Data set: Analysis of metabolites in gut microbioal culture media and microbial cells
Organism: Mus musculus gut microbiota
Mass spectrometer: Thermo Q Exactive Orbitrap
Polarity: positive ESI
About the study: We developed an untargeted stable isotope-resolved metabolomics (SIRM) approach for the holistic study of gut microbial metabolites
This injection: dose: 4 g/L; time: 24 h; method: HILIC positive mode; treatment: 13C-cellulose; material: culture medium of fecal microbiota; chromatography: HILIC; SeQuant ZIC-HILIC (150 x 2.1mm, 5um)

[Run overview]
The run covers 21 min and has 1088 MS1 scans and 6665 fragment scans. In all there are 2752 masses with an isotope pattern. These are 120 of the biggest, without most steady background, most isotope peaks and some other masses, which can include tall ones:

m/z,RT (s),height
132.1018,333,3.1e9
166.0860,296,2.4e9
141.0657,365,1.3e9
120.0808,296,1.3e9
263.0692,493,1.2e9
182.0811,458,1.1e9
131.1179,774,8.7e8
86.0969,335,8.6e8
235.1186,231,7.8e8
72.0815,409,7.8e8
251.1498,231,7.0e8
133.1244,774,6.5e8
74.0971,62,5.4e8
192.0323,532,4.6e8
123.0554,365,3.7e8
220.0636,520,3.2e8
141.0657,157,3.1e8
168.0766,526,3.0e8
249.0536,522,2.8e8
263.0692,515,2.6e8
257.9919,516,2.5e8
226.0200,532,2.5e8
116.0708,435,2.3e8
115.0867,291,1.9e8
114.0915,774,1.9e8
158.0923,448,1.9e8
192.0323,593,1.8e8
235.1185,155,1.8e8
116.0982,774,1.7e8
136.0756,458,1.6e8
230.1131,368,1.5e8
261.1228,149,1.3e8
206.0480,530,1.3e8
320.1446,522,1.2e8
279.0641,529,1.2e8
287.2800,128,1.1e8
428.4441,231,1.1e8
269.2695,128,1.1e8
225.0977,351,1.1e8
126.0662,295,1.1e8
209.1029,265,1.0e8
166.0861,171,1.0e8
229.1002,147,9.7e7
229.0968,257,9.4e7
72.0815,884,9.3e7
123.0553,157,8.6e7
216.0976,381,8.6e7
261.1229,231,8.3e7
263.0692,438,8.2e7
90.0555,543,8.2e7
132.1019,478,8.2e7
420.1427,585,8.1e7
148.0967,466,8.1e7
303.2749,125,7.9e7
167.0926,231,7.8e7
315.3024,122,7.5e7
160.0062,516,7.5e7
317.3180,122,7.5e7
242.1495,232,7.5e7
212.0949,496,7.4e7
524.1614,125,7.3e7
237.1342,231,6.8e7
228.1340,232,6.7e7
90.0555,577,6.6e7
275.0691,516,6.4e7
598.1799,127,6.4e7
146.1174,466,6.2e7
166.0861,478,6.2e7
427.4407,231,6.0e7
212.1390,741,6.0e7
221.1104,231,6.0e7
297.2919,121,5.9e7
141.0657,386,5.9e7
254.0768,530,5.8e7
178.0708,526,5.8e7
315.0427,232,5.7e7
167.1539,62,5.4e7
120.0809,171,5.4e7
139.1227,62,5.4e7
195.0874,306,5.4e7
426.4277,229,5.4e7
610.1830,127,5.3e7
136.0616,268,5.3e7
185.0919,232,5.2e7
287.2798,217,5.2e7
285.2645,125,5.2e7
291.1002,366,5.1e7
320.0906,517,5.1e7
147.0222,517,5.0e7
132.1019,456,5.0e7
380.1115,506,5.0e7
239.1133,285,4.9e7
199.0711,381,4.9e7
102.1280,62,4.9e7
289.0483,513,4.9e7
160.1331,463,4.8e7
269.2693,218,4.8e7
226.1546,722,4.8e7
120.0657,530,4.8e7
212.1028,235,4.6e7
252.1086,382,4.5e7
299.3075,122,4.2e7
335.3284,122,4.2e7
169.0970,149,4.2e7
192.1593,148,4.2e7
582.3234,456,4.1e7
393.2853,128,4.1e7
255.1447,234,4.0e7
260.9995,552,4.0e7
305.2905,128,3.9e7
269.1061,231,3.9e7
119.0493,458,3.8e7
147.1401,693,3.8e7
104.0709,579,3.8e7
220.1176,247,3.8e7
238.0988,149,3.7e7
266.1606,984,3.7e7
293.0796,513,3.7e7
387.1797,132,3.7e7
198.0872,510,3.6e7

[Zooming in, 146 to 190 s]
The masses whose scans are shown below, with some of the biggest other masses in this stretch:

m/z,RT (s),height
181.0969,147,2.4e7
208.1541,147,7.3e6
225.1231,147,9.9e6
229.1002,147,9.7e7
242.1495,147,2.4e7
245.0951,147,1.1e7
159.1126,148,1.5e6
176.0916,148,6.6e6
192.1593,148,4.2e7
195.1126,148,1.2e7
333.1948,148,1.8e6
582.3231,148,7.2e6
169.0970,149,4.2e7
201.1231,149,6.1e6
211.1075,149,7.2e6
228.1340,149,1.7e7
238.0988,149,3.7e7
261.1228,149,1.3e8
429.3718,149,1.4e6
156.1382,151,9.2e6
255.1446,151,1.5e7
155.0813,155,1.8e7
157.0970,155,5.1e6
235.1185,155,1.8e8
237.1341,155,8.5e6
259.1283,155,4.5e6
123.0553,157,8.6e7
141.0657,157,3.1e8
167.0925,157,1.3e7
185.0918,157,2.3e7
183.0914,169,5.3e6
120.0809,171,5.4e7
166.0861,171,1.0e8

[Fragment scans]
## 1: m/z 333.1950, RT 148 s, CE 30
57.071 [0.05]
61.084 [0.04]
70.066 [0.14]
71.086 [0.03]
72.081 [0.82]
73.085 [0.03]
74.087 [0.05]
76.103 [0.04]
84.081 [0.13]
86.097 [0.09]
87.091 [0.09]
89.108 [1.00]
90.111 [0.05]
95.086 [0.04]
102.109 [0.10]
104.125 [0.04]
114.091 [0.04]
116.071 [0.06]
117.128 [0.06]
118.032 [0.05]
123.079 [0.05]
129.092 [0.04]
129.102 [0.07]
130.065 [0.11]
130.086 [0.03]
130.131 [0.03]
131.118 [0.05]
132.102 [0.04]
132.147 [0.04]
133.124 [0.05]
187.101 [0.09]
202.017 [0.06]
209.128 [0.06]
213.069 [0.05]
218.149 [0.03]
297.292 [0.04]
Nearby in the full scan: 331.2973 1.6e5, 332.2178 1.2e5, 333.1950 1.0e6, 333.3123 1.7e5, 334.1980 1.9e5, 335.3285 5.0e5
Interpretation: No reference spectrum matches. Ranked ion formulas (unconfirmed): C14H29N4O3S+ 0.24; C22H25N2O+ 0.10. Small ions: 130.065 C9H8N+, 117.128 C7H17O+, 116.071 C5H10NO2+, 89.108 C4H13N2+, 86.097 C5H12N+, 84.081 C5H10N+, 72.081 C4H10N+, 70.066 C4H8N+.

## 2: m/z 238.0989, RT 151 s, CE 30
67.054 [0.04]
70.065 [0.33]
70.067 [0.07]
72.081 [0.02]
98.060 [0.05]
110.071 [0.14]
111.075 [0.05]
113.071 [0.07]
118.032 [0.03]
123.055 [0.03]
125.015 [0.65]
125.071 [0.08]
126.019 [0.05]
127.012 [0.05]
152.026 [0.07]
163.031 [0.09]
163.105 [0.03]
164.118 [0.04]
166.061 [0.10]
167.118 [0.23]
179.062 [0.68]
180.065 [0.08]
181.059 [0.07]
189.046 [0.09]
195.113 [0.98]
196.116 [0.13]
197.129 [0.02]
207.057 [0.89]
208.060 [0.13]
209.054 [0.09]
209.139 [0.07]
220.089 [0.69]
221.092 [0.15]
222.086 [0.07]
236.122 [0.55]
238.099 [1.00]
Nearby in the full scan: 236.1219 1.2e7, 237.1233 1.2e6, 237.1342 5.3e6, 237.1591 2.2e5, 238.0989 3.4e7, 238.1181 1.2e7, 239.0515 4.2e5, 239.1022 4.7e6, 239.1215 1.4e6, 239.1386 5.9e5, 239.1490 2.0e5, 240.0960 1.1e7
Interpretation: C13H16ClNO, seen as [M+H]+; assigned to Ketamine, CNC1(c2ccccc2Cl)CCCCC1=O. Confidence 0.93. Class: Benzene and substituted derivatives.
Possible structures for C13H16ClNO [M+H]+ (probability): Ketamine, CNC1(c2ccccc2Cl)CCCCC1=O 0.93; something else 0.07
Peak formulas, by exact mass: 70.065 C4H8N+ (C9H9ClO lost); 98.060 C5H8NO+ (C8H9Cl lost); 125.015 C7H6Cl+ chlorobenzyl; 152.026 C8H7ClN+ (C5H10O lost); 163.031 C10H8Cl+ (C3H9NO lost); 179.062 C11H12Cl+ (C2H5NO lost); 189.046 C12H10Cl+; 207.057 C12H12ClO+ (CH5N lost); 220.089 C13H15ClN+ (H2O lost); 238.099 C13H17ClNO+ (precursor)

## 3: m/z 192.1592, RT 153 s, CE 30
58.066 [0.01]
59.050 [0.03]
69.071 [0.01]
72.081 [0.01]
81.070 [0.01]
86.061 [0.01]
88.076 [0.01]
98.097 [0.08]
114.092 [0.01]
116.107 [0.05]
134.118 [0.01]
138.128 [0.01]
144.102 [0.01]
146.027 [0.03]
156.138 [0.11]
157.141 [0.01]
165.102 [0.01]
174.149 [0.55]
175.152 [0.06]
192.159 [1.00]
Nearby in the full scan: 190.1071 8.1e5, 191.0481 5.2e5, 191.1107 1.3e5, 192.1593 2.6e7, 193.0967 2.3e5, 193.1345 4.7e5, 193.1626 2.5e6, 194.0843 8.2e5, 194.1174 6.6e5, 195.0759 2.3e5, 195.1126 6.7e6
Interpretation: Putatively Triisopropanolamine (C9H21NO3, [M+H]+): CC(O)CN(CC(C)O)CC(C)O.
Peak formulas, by exact mass: 59.050 C3H7O+ (C6H15NO2 lost); 81.070 C6H9+; 98.097 C6H12N+; 114.092 C6H12NO+; 116.107 C6H14NO+ (C3H8O2 lost); 138.128 C9H16N+ (3 H2O lost); 156.138 C9H18NO+ (2 H2O lost); 174.149 C9H20NO2+ (H2O lost); 192.159 C9H22NO3+ (precursor)

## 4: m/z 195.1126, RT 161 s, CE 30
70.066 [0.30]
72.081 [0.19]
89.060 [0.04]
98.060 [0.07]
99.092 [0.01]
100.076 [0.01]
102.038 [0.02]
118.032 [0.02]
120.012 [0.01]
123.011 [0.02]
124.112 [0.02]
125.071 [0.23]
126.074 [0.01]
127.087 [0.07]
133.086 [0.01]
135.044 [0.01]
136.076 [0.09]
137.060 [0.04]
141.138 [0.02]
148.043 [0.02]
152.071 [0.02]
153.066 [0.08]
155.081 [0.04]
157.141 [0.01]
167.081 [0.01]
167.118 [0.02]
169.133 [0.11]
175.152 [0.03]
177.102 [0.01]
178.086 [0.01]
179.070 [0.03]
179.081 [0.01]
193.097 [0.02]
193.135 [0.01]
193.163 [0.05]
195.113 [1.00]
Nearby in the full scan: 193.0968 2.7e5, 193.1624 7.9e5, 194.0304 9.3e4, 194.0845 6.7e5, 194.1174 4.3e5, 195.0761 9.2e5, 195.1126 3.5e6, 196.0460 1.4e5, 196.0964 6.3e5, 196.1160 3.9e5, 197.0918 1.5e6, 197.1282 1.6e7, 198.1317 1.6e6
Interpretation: The ion is C10H15N2O2+. Confidence 1.00.
Peak formulas, by exact mass: 70.066 C4H8N+ (C6H7NO2 lost); 72.081 C4H10N+ (C6H5NO2 lost); 98.060 C5H8NO+ (C5H7NO lost); 100.076 C5H10NO+ (C5H5NO lost); 124.112 C8H14N+ (C2HNO2 lost); 125.071 C6H9N2O+ (C4H6O lost); 127.087 C6H11N2O+ (C4H4O lost); 136.076 C8H10NO+ (C2H5NO lost); 137.060 C8H9O2+ (C2H6N2 lost); 152.071 C8H10NO2+ (C2H5N lost); 153.066 C7H9N2O2+ (C3H6 lost); 155.081 C7H11N2O2+ (C3H4 lost); 167.118 C9H15N2O+ (CO lost); 178.086 C10H12NO2+ (NH3 lost); 179.081 C9H11N2O2+ (CH4 lost); 195.113 C10H15N2O2+ (precursor)

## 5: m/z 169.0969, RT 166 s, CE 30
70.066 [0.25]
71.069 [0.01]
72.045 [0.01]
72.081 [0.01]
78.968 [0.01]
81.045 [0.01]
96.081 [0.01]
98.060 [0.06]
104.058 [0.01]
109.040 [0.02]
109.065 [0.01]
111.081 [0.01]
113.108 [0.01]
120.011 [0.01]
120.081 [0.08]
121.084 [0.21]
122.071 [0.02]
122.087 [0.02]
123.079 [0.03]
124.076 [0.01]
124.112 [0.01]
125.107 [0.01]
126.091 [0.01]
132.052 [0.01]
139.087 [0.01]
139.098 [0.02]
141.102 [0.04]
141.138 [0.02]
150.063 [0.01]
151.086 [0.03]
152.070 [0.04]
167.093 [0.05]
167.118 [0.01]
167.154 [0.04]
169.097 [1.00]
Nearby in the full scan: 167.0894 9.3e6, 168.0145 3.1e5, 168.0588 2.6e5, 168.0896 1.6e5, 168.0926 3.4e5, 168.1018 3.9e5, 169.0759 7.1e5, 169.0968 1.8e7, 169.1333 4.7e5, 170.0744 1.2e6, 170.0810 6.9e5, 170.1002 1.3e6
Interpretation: C8H13N2O2+; most likely C8H12N2O2 as [M+H]+. No structure assigned. A better scan would help confirm this. Confidence 0.77.
Possible structures for C8H12N2O2 [M+H]+ (probability): Cyclo(-Ala-Pro), CC1N=C(O)C2CCCN2C1=O 0.16; N-prop-2-enoylpyrrolidine-2-carboxamide, C=CC(=O)NC(=O)C1CCCN1 0.15; something else 0.69
Peak formulas, by exact mass: 70.066 C4H8N+ (C4H5NO2 lost); 72.045 C3H6NO+ (C5H7NO lost); 81.045 C4H5N2+ (C4H8O2 lost); 98.060 C5H8NO+ (C3H5NO lost); 109.040 C5H5N2O+ (C3H8O lost); 141.102 C7H13N2O+ (CO lost); 151.086 C8H11N2O+ (H2O lost); 152.070 C8H10NO2+ (NH3 lost); 169.097 C8H13N2O2+ (precursor)

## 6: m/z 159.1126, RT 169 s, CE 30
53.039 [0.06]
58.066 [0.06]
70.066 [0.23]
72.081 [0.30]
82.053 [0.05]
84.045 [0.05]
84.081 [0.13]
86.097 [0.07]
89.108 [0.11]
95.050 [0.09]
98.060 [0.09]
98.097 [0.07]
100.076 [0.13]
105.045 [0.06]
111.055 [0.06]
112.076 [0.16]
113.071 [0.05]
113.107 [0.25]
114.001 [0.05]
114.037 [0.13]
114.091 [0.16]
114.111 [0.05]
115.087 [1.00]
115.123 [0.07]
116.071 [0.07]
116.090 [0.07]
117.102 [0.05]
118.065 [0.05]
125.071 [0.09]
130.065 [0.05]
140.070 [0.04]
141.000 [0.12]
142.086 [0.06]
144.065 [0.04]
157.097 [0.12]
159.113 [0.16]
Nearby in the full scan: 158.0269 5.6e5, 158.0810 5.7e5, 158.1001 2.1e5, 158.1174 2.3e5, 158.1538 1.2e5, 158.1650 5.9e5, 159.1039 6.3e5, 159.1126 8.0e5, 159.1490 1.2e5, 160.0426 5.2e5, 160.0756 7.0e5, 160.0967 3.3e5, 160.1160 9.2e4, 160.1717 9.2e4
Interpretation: C7H15N2O2+; most likely C7H14N2O2 as [M+H]+. No structure assigned. Confidence 0.94.
Peak formulas, by exact mass: 53.039 C4H5+ (C3H10N2O2 lost); 58.066 C3H8N+ (C4H7NO2 lost); 70.066 C4H8N+ (C3H7NO2 lost); 72.081 C4H10N+ (C3H5NO2 lost); 84.045 C4H6NO+ (C3H9NO lost); 84.081 C5H10N+ (C2H5NO2 lost); 86.097 C5H12N+ (C2H3NO2 lost); 89.108 C4H13N2+ (C3H2O2 lost); 95.050 C6H7O+; 98.060 C5H8NO+ (C2H7NO lost); 98.097 C6H12N+ (CH3NO2 lost); 100.076 C5H10NO+ (C2H5NO lost); 111.055 C5H7N2O+; 112.076 C6H10NO+ (CH5NO lost); 113.071 C5H9N2O+ (C2H6O lost); 113.107 C6H13N2+ (CH2O2 lost); 114.091 C6H12NO+ (CH3NO lost); 115.087 C5H11N2O+ (C2H4O lost); 115.123 C6H15N2+ (CO2 lost); 116.071 C5H10NO2+ (C2H5N lost); 117.102 C5H13N2O+ (C2H2O lost); 125.071 C6H9N2O+; 142.086 C7H12NO2+ (NH3 lost); 159.113 C7H15N2O2+ (precursor)

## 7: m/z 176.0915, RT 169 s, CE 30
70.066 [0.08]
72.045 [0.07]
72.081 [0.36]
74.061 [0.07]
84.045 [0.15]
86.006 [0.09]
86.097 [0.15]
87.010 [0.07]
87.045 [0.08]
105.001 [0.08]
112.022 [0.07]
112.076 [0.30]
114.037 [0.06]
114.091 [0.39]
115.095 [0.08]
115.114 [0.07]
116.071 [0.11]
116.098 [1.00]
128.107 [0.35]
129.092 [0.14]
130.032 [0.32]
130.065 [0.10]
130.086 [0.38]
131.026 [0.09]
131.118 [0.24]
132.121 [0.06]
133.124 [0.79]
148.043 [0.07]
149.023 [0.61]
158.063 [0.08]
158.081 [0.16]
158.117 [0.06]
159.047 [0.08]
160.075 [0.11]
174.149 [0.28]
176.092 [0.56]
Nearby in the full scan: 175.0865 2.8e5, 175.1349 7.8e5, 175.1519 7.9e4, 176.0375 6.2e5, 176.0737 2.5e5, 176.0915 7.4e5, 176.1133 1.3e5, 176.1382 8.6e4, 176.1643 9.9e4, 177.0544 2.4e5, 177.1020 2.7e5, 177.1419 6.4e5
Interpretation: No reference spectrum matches. No confident formula. Precursor loses CH2O2 to 130.086, CH2O2 + H2O to 112.076. Small ions: 158.081 C7H12NO3+, 130.086 C6H12NO2+, 129.092 C7H13O2+, 128.107 C7H14NO+, 116.071 C5H10NO2+, 114.091 C6H12NO+, 112.076 C6H10NO+, 87.045 C4H7O2+, 86.097 C5H12N+, 84.045 C4H6NO+, 74.061 C3H8NO+, 72.081 C4H10N+, 72.045 C3H6NO+, 70.066 C4H8N+. Often a marker: 86.097 (leucine or isoleucine immonium), 84.045 (glutamate or glutamine fragment); isomers are possible. The spectrum may be mixed.

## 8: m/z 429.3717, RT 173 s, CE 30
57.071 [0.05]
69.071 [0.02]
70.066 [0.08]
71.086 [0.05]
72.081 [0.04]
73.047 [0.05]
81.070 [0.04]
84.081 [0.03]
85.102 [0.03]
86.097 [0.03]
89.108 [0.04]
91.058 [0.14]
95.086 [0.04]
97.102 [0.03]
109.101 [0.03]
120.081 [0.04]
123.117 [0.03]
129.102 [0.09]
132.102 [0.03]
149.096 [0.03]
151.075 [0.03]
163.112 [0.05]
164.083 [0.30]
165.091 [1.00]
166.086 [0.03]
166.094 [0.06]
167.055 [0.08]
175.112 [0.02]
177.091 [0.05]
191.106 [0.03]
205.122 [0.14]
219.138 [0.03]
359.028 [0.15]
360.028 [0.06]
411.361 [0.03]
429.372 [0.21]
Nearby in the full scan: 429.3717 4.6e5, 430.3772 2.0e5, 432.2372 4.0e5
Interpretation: The ion is C29H49O2+. Confidence 0.99.
Peak formulas, by exact mass: 57.071 C4H9+; 71.086 C5H11+; 163.112 C11H15O+; 164.083 C10H12O2+•; 165.091 C10H13O2+; 177.091 C11H13O2+; 205.122 C13H17O2+; 429.372 C29H49O2+ (precursor)

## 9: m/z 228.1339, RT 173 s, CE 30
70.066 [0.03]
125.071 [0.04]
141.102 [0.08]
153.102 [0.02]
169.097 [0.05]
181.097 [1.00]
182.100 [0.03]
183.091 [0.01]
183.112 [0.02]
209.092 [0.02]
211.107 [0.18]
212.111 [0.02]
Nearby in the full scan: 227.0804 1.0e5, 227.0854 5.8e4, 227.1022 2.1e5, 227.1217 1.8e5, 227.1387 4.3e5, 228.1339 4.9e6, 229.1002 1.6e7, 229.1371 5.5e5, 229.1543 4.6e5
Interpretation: C10H18N3O3+; most likely C10H14N2O3 as [M+NH4]+. No structure assigned. Confidence 0.88. Class: Carboxylic acids and derivatives.
Peak formulas, by exact mass: 141.102 C7H13N2O+ (C3H5NO2 lost); 169.097 C8H13N2O2+ (C2H5NO lost); 181.097 C9H13N2O2+ (CH5NO lost); 211.107 C10H15N2O3+ (NH3 lost)

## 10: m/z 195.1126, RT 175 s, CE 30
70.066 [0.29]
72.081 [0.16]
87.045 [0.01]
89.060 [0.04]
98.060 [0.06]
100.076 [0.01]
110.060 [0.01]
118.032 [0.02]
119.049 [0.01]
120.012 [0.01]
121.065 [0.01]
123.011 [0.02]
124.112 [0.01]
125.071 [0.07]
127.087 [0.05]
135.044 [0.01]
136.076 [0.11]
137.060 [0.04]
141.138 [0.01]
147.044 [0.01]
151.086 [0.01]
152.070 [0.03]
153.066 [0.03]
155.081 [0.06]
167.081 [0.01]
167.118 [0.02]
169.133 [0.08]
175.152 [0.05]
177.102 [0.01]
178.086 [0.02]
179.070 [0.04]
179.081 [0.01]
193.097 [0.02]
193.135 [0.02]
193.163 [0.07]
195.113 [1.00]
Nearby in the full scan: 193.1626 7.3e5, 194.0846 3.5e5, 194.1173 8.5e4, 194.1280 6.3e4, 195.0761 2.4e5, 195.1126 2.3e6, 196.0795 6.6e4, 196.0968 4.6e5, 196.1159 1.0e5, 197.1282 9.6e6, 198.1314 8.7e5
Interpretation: C10H15N2O2+; most likely C10H14N2O2 as [M+H]+. No structure assigned. Confidence 0.85.
Possible structures for C10H14N2O2 [M+H]+ (probability): O=C1C2CCCN2C(=O)C2CCCN12 0.14; C=CCC1NC(=O)C2CCCN2C1=O 0.05; something else 0.81
Peak formulas, by exact mass: 70.066 C4H8N+ (C6H7NO2 lost); 72.081 C4H10N+ (C6H5NO2 lost); 87.045 C4H7O2+ (C6H8N2 lost); 98.060 C5H8NO+ (C5H7NO lost); 119.049 C8H7O+ (C2H8N2O lost); 124.112 C8H14N+ (C2HNO2 lost); 125.071 C6H9N2O+ (C4H6O lost); 127.087 C6H11N2O+ (C4H4O lost); 135.044 C8H7O2+ (C2H8N2 lost); 136.076 C8H10NO+ (C2H5NO lost); 137.060 C8H9O2+ (C2H6N2 lost); 152.070 C8H10NO2+ (C2H5N lost); 153.066 C7H9N2O2+ (C3H6 lost); 155.081 C7H11N2O2+ (C3H4 lost); 167.118 C9H15N2O+ (CO lost); 177.102 C10H13N2O+ (H2O lost); 178.086 C10H12NO2+ (NH3 lost); 179.081 C9H11N2O2+ (CH4 lost); 195.113 C10H15N2O2+ (precursor)

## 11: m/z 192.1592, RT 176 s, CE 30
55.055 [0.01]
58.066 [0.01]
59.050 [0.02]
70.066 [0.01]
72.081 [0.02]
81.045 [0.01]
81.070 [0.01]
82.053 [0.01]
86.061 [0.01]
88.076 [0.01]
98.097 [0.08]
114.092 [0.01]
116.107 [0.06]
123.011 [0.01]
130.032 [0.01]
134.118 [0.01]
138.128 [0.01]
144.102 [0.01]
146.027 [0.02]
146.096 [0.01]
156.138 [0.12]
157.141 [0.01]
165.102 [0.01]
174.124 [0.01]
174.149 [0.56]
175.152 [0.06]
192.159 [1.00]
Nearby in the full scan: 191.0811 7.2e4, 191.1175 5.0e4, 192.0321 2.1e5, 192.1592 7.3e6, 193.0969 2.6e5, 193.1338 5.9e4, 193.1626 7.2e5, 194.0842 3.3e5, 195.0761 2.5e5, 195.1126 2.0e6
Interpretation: [M+H]+, C9H21NO3, CC(O)CN(CC(C)O)CC(C)O, Triisopropanolamine [level 2].
Peak formulas, by exact mass: 59.050 C3H7O+ (C6H15NO2 lost); 81.070 C6H9+; 98.097 C6H12N+; 114.092 C6H12NO+; 116.107 C6H14NO+ (C3H8O2 lost); 138.128 C9H16N+ (3 H2O lost); 156.138 C9H18NO+ (2 H2O lost); 174.149 C9H20NO2+ (H2O lost); 192.159 C9H22NO3+ (precursor)

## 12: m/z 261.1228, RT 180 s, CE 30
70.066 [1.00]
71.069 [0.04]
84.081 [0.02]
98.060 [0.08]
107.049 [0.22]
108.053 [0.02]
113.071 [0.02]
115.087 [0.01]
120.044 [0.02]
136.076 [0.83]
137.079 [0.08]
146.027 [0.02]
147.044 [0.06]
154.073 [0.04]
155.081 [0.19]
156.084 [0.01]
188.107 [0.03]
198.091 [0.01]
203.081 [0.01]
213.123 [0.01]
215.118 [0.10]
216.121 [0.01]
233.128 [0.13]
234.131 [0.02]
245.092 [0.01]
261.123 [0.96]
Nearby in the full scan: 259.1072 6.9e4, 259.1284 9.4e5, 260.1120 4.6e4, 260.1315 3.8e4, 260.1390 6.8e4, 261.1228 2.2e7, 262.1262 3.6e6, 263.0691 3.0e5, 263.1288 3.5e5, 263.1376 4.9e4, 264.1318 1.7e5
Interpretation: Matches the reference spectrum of cyclo(tyrosyl-prolyl). Formula C14H16N2O3, ion [M+H]+, structure O=C1C(Cc2ccc(O)cc2)N=C(O)C2CCCN12. Class: Carboxylic acids and derivatives.
Peak formulas, by exact mass: 70.066 C4H8N+ pyrrolinium (proline/pyrrolidine immonium); 98.060 C5H8NO+ (C9H9NO2 lost); 107.049 C7H7O+ hydroxybenzyl; 113.071 C5H9N2O+ (C9H8O2 lost); 136.076 C8H10NO+ tyrosine immonium; 147.044 C9H7O2+ (C5H10N2O lost); 155.081 C7H11N2O2+ (C7H6O lost); 188.107 C12H14NO+ (C2H3NO2 lost); 233.128 C13H17N2O2+ (CO lost); 261.123 C14H17N2O3+ (precursor)

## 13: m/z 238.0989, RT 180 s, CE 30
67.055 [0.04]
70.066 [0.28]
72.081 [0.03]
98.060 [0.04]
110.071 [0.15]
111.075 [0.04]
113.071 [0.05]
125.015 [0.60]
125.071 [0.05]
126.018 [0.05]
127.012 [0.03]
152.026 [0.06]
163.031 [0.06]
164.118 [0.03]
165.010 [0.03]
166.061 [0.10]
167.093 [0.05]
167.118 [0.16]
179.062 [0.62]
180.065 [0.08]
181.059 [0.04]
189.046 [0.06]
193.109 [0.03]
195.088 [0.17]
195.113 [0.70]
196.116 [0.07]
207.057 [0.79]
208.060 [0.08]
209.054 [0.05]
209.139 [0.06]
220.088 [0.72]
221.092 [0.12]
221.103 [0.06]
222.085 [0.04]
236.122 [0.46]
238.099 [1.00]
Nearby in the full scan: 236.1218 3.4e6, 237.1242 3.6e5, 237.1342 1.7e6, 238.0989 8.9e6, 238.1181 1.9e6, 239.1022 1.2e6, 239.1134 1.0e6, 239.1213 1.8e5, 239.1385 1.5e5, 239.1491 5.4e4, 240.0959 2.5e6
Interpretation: C13H16ClNO, seen as [M+H]+; assigned to Ketamine, CNC1(c2ccccc2Cl)CCCCC1=O. Confidence 0.94.
Possible structures for C13H16ClNO [M+H]+ (probability): Ketamine, CNC1(c2ccccc2Cl)CCCCC1=O 0.94; something else 0.06
Peak formulas, by exact mass: 67.055 C5H7+ (C8H10ClNO lost); 70.066 C4H8N+ (C9H9ClO lost); 98.060 C5H8NO+ (C8H9Cl lost); 125.015 C7H6Cl+ chlorobenzyl; 152.026 C8H7ClN+ (C5H10O lost); 163.031 C10H8Cl+ (C3H9NO lost); 179.062 C11H12Cl+ (C2H5NO lost); 189.046 C12H10Cl+; 207.057 C12H12ClO+ (CH5N lost); 220.088 C13H15ClN+ (H2O lost); 238.099 C13H17ClNO+ (precursor)

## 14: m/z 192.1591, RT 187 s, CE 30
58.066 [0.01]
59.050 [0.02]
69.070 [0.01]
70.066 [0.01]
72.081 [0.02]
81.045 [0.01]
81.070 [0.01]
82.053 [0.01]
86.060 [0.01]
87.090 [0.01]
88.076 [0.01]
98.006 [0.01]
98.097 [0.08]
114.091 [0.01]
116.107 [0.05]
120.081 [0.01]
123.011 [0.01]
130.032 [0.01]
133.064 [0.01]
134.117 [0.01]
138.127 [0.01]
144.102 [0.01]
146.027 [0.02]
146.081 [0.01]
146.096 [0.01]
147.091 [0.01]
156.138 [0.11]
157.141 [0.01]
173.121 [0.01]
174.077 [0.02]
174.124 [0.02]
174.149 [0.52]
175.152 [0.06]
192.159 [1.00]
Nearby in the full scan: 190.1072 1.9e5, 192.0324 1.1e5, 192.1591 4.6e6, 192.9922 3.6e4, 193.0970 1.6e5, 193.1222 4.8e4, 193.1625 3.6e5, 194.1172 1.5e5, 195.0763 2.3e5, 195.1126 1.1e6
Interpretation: Triisopropanolamine, C9H21NO3, [M+H]+, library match (level 2). SMILES C(C)(O)CN(CC(C)O)CC(C)O.
Peak formulas, by exact mass: 59.050 C3H7O+ (C6H15NO2 lost); 81.070 C6H9+; 98.097 C6H12N+; 114.091 C6H12NO+; 116.107 C6H14NO+ (C3H8O2 lost); 138.127 C9H16N+ (3 H2O lost); 156.138 C9H18NO+ (2 H2O lost); 174.149 C9H20NO2+ (H2O lost); 192.159 C9H22NO3+ (precursor)

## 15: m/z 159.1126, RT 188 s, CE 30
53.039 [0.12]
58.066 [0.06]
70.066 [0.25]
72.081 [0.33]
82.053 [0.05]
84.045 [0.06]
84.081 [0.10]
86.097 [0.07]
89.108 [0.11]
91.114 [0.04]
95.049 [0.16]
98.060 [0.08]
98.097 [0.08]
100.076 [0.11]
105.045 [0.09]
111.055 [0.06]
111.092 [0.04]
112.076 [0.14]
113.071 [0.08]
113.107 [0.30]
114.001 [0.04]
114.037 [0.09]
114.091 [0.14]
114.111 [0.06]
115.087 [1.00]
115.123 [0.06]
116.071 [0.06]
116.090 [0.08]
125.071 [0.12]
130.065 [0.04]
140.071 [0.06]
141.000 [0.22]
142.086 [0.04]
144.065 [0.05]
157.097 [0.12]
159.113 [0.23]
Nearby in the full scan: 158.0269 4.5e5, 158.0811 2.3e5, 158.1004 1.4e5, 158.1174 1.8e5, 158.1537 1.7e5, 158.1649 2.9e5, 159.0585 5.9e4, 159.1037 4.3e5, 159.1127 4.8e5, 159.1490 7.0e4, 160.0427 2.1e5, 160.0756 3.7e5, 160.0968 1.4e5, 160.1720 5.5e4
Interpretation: C7H15N2O2+; most likely C7H14N2O2 as [M+H]+. No structure assigned. Confidence 0.94.
Peak formulas, by exact mass: 53.039 C4H5+ (C3H10N2O2 lost); 58.066 C3H8N+ (C4H7NO2 lost); 70.066 C4H8N+ (C3H7NO2 lost); 72.081 C4H10N+ (C3H5NO2 lost); 84.045 C4H6NO+ (C3H9NO lost); 84.081 C5H10N+ (C2H5NO2 lost); 86.097 C5H12N+ (C2H3NO2 lost); 89.108 C4H13N2+ (C3H2O2 lost); 95.049 C6H7O+; 98.060 C5H8NO+ (C2H7NO lost); 98.097 C6H12N+ (CH3NO2 lost); 100.076 C5H10NO+ (C2H5NO lost); 111.055 C5H7N2O+; 112.076 C6H10NO+ (CH5NO lost); 113.071 C5H9N2O+ (C2H6O lost); 113.107 C6H13N2+ (CH2O2 lost); 114.091 C6H12NO+ (CH3NO lost); 115.087 C5H11N2O+ (C2H4O lost); 115.123 C6H15N2+ (CO2 lost); 116.071 C5H10NO2+ (C2H5N lost); 125.071 C6H9N2O+; 142.086 C7H12NO2+ (NH3 lost); 159.113 C7H15N2O2+ (precursor)

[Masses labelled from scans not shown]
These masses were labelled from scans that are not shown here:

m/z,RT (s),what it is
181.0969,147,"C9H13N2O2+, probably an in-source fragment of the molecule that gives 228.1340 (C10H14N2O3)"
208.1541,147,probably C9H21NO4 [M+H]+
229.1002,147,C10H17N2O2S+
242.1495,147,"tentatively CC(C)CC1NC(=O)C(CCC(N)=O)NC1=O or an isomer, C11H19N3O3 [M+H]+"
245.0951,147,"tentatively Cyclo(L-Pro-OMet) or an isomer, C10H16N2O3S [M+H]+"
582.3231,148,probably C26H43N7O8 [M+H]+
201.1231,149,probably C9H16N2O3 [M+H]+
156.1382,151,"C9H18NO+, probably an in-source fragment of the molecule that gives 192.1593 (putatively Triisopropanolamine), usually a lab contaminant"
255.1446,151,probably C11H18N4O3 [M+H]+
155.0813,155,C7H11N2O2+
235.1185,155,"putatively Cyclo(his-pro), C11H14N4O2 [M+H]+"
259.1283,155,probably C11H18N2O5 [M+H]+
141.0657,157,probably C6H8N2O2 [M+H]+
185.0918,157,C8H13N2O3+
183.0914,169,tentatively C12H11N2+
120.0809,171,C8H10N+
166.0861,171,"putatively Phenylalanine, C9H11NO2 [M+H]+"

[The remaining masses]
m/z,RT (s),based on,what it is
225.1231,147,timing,probably [M+H-NH3]+ of the molecule that gives 242.1495 (tentatively CC(C)CC1NC(=O)C(CCC(N)=O)NC1=O or an isomer)
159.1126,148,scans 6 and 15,probably C7H14N2O2 [M+H]+
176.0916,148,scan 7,unassigned
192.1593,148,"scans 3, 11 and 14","putatively Triisopropanolamine, C9H21NO3 [M+H]+, usually a lab contaminant"
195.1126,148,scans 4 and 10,probably C10H14N2O2 [M+H]+
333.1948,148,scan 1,unassigned
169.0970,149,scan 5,probably C8H12N2O2 [M+H]+
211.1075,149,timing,probably [M+H]+ of the molecule that gives 228.1340 (C10H14N2O3)
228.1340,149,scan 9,probably C10H14N2O3 [M+NH4]+
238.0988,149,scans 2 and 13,"Ketamine, C13H16ClNO [M+H]+"
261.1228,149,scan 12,"putatively cyclo(tyrosyl-prolyl), C14H16N2O3 [M+H]+"
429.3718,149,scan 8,C29H49O2+
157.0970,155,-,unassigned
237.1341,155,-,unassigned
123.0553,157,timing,probably [M+H-H2O]+ of the molecule that gives 141.0657 (C6H8N2O2)
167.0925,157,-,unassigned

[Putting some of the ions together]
- At 147 s, 2 masses probably come from one molecule, tentatively CC(C)CC1NC(=O)C(CCC(N)=O)NC1=O or an isomer (C11H19N3O3): 242.1495 [M+H]+ and 225.1231 [M+H-NH3]+.
- At 148 s, 2 masses probably come from one molecule, putatively Triisopropanolamine (C9H21NO3), usually a lab contaminant: 192.1593 [M+H]+ and 156.1382 fragment.
- At 149 s, 3 masses probably come from one molecule, C10H14N2O3: 228.1340 [M+NH4]+, 211.1075 [M+H]+ and 181.0969 fragment.
- At 157 s, 2 masses probably come from one molecule, C6H8N2O2: 141.0657 [M+H]+ and 123.0553 [M+H-H2O]+.